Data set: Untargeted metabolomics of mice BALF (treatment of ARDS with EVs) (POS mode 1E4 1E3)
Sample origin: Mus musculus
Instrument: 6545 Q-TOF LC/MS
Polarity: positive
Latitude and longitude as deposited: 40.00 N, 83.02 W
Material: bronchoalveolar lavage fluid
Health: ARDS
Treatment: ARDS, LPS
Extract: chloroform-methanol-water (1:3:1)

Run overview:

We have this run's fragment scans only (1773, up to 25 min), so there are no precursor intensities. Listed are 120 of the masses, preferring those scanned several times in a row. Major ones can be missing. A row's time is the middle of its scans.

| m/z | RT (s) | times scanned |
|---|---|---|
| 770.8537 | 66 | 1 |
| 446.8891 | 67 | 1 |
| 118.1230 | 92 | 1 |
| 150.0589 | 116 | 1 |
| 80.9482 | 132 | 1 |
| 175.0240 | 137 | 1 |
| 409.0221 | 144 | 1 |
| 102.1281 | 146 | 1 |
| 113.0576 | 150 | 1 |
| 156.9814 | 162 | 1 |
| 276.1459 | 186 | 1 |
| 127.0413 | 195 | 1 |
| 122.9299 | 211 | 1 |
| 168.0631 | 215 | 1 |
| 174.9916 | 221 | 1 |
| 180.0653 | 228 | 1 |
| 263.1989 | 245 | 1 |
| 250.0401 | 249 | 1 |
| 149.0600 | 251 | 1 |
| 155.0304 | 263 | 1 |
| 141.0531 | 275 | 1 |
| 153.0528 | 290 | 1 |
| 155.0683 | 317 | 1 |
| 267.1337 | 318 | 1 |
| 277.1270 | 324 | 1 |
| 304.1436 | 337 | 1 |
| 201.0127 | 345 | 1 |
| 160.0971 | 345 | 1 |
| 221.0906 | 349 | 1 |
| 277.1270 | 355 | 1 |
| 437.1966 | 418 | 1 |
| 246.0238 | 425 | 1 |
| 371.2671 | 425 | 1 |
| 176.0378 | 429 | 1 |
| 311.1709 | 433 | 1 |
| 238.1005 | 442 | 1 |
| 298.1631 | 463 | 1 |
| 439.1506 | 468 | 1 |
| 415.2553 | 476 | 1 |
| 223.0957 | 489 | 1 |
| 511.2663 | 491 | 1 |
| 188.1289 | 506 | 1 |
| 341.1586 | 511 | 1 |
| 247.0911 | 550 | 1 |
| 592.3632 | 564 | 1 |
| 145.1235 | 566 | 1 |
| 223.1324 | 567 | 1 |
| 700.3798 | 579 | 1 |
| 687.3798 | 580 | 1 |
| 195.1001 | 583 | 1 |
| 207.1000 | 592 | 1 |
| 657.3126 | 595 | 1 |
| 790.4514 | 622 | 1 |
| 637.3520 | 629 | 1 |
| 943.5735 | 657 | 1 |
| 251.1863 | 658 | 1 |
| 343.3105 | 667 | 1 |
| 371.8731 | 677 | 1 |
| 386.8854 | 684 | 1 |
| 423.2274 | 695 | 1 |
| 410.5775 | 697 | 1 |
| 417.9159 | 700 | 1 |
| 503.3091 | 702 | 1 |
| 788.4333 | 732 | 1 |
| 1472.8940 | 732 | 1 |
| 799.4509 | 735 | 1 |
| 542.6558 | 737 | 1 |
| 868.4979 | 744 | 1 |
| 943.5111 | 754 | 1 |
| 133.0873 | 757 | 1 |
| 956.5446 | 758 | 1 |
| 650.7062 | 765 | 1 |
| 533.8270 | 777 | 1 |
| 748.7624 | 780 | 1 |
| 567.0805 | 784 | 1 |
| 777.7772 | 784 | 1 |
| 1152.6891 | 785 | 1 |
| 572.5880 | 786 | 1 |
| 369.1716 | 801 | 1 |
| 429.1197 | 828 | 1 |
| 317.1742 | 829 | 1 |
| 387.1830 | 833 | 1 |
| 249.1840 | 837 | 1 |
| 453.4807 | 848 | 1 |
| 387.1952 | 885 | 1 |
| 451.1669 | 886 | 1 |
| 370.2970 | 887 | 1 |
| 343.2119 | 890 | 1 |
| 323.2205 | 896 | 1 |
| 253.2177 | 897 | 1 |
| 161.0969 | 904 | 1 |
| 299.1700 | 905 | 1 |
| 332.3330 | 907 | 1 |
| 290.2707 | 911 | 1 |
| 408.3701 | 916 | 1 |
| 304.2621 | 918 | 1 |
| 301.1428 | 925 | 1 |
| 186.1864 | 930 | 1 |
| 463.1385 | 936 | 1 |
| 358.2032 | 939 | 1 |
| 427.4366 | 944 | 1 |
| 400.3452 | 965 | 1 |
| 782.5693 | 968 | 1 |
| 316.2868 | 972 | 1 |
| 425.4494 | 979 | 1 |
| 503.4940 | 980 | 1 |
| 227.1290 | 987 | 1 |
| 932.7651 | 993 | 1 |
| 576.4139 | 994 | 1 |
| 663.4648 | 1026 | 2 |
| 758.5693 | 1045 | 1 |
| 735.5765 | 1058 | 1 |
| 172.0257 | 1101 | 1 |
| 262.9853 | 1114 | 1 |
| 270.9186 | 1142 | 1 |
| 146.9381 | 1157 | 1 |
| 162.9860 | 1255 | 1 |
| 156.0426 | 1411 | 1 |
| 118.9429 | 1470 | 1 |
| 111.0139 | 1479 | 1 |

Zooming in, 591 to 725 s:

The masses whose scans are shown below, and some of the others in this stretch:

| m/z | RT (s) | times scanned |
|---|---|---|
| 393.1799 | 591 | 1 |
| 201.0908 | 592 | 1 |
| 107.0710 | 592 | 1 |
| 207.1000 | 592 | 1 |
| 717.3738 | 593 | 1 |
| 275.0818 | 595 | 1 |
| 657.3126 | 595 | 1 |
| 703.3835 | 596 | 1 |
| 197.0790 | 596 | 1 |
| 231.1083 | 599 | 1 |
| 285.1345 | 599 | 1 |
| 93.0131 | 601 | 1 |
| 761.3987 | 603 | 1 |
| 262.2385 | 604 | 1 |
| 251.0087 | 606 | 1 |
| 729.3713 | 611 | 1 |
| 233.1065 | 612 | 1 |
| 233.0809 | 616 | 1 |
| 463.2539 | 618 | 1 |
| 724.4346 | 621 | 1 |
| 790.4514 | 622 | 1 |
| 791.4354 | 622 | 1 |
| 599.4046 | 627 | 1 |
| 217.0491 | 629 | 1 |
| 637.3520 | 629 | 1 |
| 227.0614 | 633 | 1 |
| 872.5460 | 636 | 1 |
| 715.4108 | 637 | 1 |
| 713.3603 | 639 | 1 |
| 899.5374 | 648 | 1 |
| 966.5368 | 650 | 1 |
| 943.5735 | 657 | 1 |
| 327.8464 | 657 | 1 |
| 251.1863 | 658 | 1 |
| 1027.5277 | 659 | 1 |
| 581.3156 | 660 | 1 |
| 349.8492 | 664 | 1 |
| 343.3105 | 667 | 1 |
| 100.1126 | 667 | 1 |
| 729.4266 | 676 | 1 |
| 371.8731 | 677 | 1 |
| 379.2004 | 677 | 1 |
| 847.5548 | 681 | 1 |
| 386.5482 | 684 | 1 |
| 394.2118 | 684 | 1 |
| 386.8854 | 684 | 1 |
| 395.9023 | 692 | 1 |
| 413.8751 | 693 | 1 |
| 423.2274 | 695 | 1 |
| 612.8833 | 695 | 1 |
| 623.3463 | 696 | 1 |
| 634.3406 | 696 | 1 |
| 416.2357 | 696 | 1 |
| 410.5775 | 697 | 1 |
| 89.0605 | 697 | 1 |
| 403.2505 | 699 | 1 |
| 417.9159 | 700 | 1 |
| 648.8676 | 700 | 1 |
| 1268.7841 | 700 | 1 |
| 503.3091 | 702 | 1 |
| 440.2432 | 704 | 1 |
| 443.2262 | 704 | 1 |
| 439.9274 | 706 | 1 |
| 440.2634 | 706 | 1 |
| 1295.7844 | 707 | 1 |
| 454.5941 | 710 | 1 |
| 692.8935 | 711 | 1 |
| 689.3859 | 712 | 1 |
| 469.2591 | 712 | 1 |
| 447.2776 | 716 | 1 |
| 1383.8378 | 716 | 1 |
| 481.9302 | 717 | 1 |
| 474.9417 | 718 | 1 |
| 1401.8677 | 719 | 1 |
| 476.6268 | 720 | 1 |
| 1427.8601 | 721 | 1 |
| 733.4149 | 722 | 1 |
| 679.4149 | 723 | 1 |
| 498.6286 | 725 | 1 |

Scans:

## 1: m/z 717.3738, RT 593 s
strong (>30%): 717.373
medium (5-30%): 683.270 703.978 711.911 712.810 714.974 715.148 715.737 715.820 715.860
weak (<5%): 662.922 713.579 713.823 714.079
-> Best ion formula, uncertain: C30H62KO16+. This ion alone may not settle the call.

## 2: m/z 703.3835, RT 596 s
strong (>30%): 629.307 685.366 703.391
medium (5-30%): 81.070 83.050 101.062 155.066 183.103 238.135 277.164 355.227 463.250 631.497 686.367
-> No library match. No formula scored well.

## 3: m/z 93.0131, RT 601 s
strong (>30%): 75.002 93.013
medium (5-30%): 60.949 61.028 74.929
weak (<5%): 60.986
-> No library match. No formula scored well. Mass differences fit H2O to 75.002, CH4O to 60.986.

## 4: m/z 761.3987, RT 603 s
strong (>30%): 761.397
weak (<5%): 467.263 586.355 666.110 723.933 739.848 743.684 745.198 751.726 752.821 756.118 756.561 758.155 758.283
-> Best ion formula, uncertain: C32H66KO17+. This ion alone may not settle the call.

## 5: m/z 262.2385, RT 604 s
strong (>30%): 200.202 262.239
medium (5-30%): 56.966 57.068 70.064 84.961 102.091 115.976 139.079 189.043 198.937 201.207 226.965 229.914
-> Best ion formula, uncertain: C14H32NO3+. Estimated probability 0.56.
Peak assignments:
- 262.239 = C14H32NO3+ (precursor)
- 200.202 = C12H26NO+ loss of C2H6O2

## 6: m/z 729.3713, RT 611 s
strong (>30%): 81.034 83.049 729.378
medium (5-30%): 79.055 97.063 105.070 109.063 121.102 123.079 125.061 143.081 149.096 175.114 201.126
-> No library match. No formula scored well.

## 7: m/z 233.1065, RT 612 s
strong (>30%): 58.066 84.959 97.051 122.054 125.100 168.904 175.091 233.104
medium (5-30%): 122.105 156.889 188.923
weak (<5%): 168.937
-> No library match. No formula scored well.

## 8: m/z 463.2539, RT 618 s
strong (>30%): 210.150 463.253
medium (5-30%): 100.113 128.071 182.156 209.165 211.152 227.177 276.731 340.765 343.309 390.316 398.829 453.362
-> Best ion formula, uncertain: C20H40NaO10+. This ion alone may not settle the call. Some main peaks are unassigned, so the spectrum may be mixed.

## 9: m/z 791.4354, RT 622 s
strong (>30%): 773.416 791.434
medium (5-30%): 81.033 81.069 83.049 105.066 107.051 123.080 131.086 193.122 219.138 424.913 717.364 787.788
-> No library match. No formula scored well.

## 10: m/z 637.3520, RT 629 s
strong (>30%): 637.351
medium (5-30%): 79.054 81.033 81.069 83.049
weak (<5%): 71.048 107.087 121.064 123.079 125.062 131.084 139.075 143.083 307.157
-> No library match. No formula scored well.

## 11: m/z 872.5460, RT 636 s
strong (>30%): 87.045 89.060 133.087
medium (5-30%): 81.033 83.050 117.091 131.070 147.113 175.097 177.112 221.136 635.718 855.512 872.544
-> [M+NH4]+ of C38H78O20; best candidate, uncertain: OCCOCCOCCOCCOCCOCCOCCOCCOCCOCCOCCOCCOCCOCCOCCOCCOCCOCCOCCO. Estimated probability 0.66. Class: Organooxygen compounds.
Peak assignments:
- 872.544 = C38H82NO20+ (precursor)
- 177.112 = C8H17O4+
- 175.097 = C8H15O4+
- 133.087 = C6H13O3+
- 131.070 = C6H11O3+
- 117.091 = C6H13O2+
- 89.060 = C4H9O2+
- 87.045 = C4H7O2+
- 83.050 = C5H7O+
- 81.033 = C5H5O+
Possible structures for C38H78O20 [M+NH4]+ (probability):
- OCCOCCOCCOCCOCCOCCOCCOCCOCCOCCOCCOCCOCCOCCOCCOCCOCCOCCOCCO, p=66%
- not listed, p=34%

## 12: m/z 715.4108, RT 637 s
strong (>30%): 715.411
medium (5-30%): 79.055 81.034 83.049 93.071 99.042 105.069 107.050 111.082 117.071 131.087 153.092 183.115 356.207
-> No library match. No formula scored well.

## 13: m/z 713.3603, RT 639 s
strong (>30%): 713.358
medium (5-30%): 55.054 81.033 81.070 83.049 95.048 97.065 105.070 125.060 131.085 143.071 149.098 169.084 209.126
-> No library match. No formula scored well.

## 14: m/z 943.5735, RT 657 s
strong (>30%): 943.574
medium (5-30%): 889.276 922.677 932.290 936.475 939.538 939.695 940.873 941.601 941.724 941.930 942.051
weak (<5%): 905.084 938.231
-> Best ion formula, uncertain: C42H87O22+. A better scan would help confirm this.

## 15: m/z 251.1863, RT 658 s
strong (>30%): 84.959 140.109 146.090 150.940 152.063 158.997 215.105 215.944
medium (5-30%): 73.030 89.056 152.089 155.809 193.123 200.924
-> Composition C12H27O5+; not identified further. A better scan would help confirm this. Some main peaks are unassigned, so the spectrum may be mixed.

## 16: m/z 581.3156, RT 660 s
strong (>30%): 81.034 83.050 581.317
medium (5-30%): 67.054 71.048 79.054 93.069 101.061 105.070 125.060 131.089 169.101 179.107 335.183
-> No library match. No formula scored well.

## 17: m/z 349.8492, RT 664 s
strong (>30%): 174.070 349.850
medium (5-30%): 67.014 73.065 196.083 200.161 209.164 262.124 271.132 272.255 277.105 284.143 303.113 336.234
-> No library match. No formula scored well.

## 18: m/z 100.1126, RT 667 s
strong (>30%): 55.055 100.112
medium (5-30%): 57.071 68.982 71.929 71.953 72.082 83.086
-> Composition C6H14N+; not identified further. Estimated probability 0.98. Class: Organonitrogen compounds. A better scan would help confirm this.
Peak assignments:
- 100.112 = C6H14N+ (precursor)
- 83.086 = C6H11+ loss of NH3
- 57.071 = C4H9+ loss of C2H5N
- 55.055 = C4H7+ loss of C2H7N

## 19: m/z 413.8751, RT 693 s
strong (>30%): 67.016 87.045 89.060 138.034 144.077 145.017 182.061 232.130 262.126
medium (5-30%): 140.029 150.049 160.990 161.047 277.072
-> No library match. No formula scored well.

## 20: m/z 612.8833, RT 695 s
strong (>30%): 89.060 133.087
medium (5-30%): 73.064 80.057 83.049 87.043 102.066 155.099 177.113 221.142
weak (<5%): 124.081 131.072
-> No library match. No formula scored well.

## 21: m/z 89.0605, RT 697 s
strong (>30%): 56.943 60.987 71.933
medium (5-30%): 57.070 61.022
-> Best ion formula, uncertain: C4H9O2+. Possibly formed in the source. Some main peaks are unassigned, so the spectrum may be mixed.

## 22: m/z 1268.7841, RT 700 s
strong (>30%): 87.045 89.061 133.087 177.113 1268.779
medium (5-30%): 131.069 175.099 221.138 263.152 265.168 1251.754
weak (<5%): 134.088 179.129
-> C56H118NO29+; most likely C56H114O29 as [M+NH4]+. No structure assigned. Estimated probability 0.77.
Peak assignments:
- 1268.779 = C56H118NO29+ (precursor)
- 1251.754 = C56H115O29+ loss of NH3
- 265.168 = C15H23NO3+•
- 221.138 = C10H21O5+
- 179.129 = C8H19O4+
- 177.113 = C8H17O4+
- 175.099 = C11H13NO+•
- 133.087 = C6H13O3+
- 89.061 = C4H9O2+
- 87.045 = C4H7O2+
Possible structures for C56H114O29 [M+NH4]+ (probability):
- OCCOCCOCCOCCOCCOCCOCCOCCOCCOCCOCCOCCOCCOCCOCCOCCOCCOCCOCCOCCOCCOCCOCCOCCOCCOCCOCCOCCO, p=51%
- not listed, p=49%

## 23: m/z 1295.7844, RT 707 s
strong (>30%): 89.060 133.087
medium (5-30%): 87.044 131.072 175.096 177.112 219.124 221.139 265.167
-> Best ion formula, uncertain: C58H119O30+. Estimated probability 0.80.
Peak assignments:
- 221.139 = C10H21O5+
- 219.124 = C10H19O5+
- 177.112 = C8H17O4+
- 133.087 = C6H13O3+
- 131.072 = C6H11O3+
- 89.060 = C4H9O2+
- 87.044 = C4H7O2+

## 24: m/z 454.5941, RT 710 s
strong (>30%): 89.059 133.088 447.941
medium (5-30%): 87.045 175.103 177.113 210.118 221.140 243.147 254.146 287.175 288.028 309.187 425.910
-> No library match. No formula scored well.

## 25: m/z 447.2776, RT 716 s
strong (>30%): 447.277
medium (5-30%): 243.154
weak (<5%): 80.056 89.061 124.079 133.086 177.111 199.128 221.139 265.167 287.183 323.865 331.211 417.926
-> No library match. No formula scored well.

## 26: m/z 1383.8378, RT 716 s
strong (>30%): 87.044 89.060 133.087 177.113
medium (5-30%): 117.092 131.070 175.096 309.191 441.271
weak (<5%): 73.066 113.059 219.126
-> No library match. No formula scored well.

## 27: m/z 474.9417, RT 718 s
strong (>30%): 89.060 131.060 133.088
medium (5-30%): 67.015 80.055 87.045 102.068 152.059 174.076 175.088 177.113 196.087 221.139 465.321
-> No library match. No formula scored well.

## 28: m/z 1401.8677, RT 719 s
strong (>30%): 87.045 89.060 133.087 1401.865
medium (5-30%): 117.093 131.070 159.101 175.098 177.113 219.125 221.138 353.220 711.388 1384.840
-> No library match. No formula scored well. Mass differences fit NH3 to 1384.840.

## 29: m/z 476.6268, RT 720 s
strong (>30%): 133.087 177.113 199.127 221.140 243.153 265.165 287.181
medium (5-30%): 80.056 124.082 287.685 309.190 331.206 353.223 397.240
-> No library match. No formula scored well.

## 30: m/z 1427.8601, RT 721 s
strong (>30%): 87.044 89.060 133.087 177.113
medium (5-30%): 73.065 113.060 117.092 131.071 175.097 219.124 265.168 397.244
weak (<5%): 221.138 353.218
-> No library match. No formula scored well.

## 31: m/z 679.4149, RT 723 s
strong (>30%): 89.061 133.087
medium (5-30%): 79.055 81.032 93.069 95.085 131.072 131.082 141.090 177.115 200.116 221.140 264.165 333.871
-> [M+H]+ of C30H62O16: HO-PEG15-OH, OCCOCCOCCOCCOCCOCCOCCOCCOCCOCCOCCOCCOCCOCCOCCO. A better scan would help confirm this. Estimated probability 0.92.
Peak assignments:
- 221.140 = C10H21O5+
- 133.087 = C6H13O3+
- 95.085 = C7H11+
- 89.061 = C4H9O2+
- 79.055 = C6H7+
Possible structures for C30H62O16 [M+H]+ (probability):
- HO-PEG15-OH, OCCOCCOCCOCCOCCOCCOCCOCCOCCOCCOCCOCCOCCOCCOCCO, p=92%
- not listed, p=8%

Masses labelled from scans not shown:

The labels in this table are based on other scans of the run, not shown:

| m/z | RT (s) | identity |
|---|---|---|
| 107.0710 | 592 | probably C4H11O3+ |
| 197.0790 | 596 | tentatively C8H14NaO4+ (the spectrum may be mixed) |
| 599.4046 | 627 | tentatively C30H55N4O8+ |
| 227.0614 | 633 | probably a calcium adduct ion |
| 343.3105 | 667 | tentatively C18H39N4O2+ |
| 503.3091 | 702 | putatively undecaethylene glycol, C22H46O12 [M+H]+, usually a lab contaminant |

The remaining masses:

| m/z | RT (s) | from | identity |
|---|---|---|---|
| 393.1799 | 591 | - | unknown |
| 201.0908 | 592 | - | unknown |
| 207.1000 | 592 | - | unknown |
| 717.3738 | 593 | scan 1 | tentatively C30H62KO16+ |
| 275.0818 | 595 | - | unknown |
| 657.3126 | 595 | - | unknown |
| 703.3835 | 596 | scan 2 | unknown |
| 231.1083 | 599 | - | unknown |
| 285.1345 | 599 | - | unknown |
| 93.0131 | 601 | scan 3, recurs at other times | unknown (perhaps background, or a peak's tail) |
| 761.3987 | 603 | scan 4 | tentatively C32H66KO17+ |
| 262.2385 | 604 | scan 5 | tentatively C14H32NO3+ |
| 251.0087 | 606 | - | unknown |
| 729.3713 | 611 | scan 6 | unknown |
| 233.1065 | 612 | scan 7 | unknown |
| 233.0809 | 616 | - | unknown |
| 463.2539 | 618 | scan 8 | tentatively C20H40NaO10+ (the spectrum may be mixed) |
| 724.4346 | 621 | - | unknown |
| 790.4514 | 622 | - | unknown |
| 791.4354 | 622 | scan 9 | unknown |
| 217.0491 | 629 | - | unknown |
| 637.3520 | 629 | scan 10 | unknown |
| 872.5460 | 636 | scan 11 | tentatively OCCOCCOCCOCCOCCOCCOCCOCCOCCOCCOCCOCCOCCOCCOCCOCCOCCOCCOCCO, C38H78O20 [M+NH4]+, usually a lab contaminant |
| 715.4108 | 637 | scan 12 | unknown |
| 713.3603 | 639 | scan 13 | unknown |
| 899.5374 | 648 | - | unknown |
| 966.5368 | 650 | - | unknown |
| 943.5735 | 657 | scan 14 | tentatively C42H87O22+ |
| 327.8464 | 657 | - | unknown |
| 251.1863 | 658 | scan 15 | probably C12H27O5+ (the spectrum may be mixed) |
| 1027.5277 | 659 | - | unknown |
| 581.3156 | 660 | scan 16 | unknown |
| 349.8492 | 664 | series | probably an ethoxylated polymer, one of a series with steps of C2H4O |
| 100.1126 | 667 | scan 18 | probably C6H14N+ |
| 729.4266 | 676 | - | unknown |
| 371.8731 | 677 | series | probably an ethoxylated polymer, one of a series with steps of C2H4O |
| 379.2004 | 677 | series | probably an ethoxylated polymer, one of a series with steps of C2H4O |
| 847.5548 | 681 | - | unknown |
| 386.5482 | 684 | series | probably an ethoxylated polymer, one of a series with steps of C2H4O |
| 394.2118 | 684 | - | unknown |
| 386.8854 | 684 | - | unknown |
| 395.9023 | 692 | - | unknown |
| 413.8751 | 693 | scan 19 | unknown |
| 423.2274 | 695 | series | probably an ethoxylated polymer, one of a series with steps of C2H4O |
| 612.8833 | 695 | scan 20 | unknown |
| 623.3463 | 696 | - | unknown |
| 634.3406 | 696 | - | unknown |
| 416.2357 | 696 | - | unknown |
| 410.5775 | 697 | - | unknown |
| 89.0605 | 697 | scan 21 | tentatively C4H9O2+ (the spectrum may be mixed) |
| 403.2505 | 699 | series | probably an ethoxylated polymer, one of a series with steps of C2H4O |
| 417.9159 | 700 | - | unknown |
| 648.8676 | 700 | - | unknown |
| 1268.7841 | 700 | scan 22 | probably C56H114O29 [M+NH4]+ |
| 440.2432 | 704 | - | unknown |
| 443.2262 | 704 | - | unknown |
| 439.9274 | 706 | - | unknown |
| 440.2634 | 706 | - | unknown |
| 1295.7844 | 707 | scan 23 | tentatively C58H119O30+ |
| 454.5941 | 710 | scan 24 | unknown |
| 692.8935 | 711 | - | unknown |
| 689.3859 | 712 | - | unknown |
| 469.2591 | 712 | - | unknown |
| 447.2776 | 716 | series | probably an ethoxylated polymer, one of a series with steps of C2H4O |
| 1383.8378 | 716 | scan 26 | unknown |
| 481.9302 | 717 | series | probably an ethoxylated polymer, one of a series with steps of C2H4O |
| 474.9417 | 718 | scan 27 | unknown |
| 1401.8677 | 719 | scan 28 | unknown |
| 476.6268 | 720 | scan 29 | unknown |
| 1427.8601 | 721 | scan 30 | unknown |
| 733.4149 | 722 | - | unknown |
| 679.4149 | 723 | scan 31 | likely HO-PEG15-OH, C30H62O16 [M+H]+, usually a lab contaminant |
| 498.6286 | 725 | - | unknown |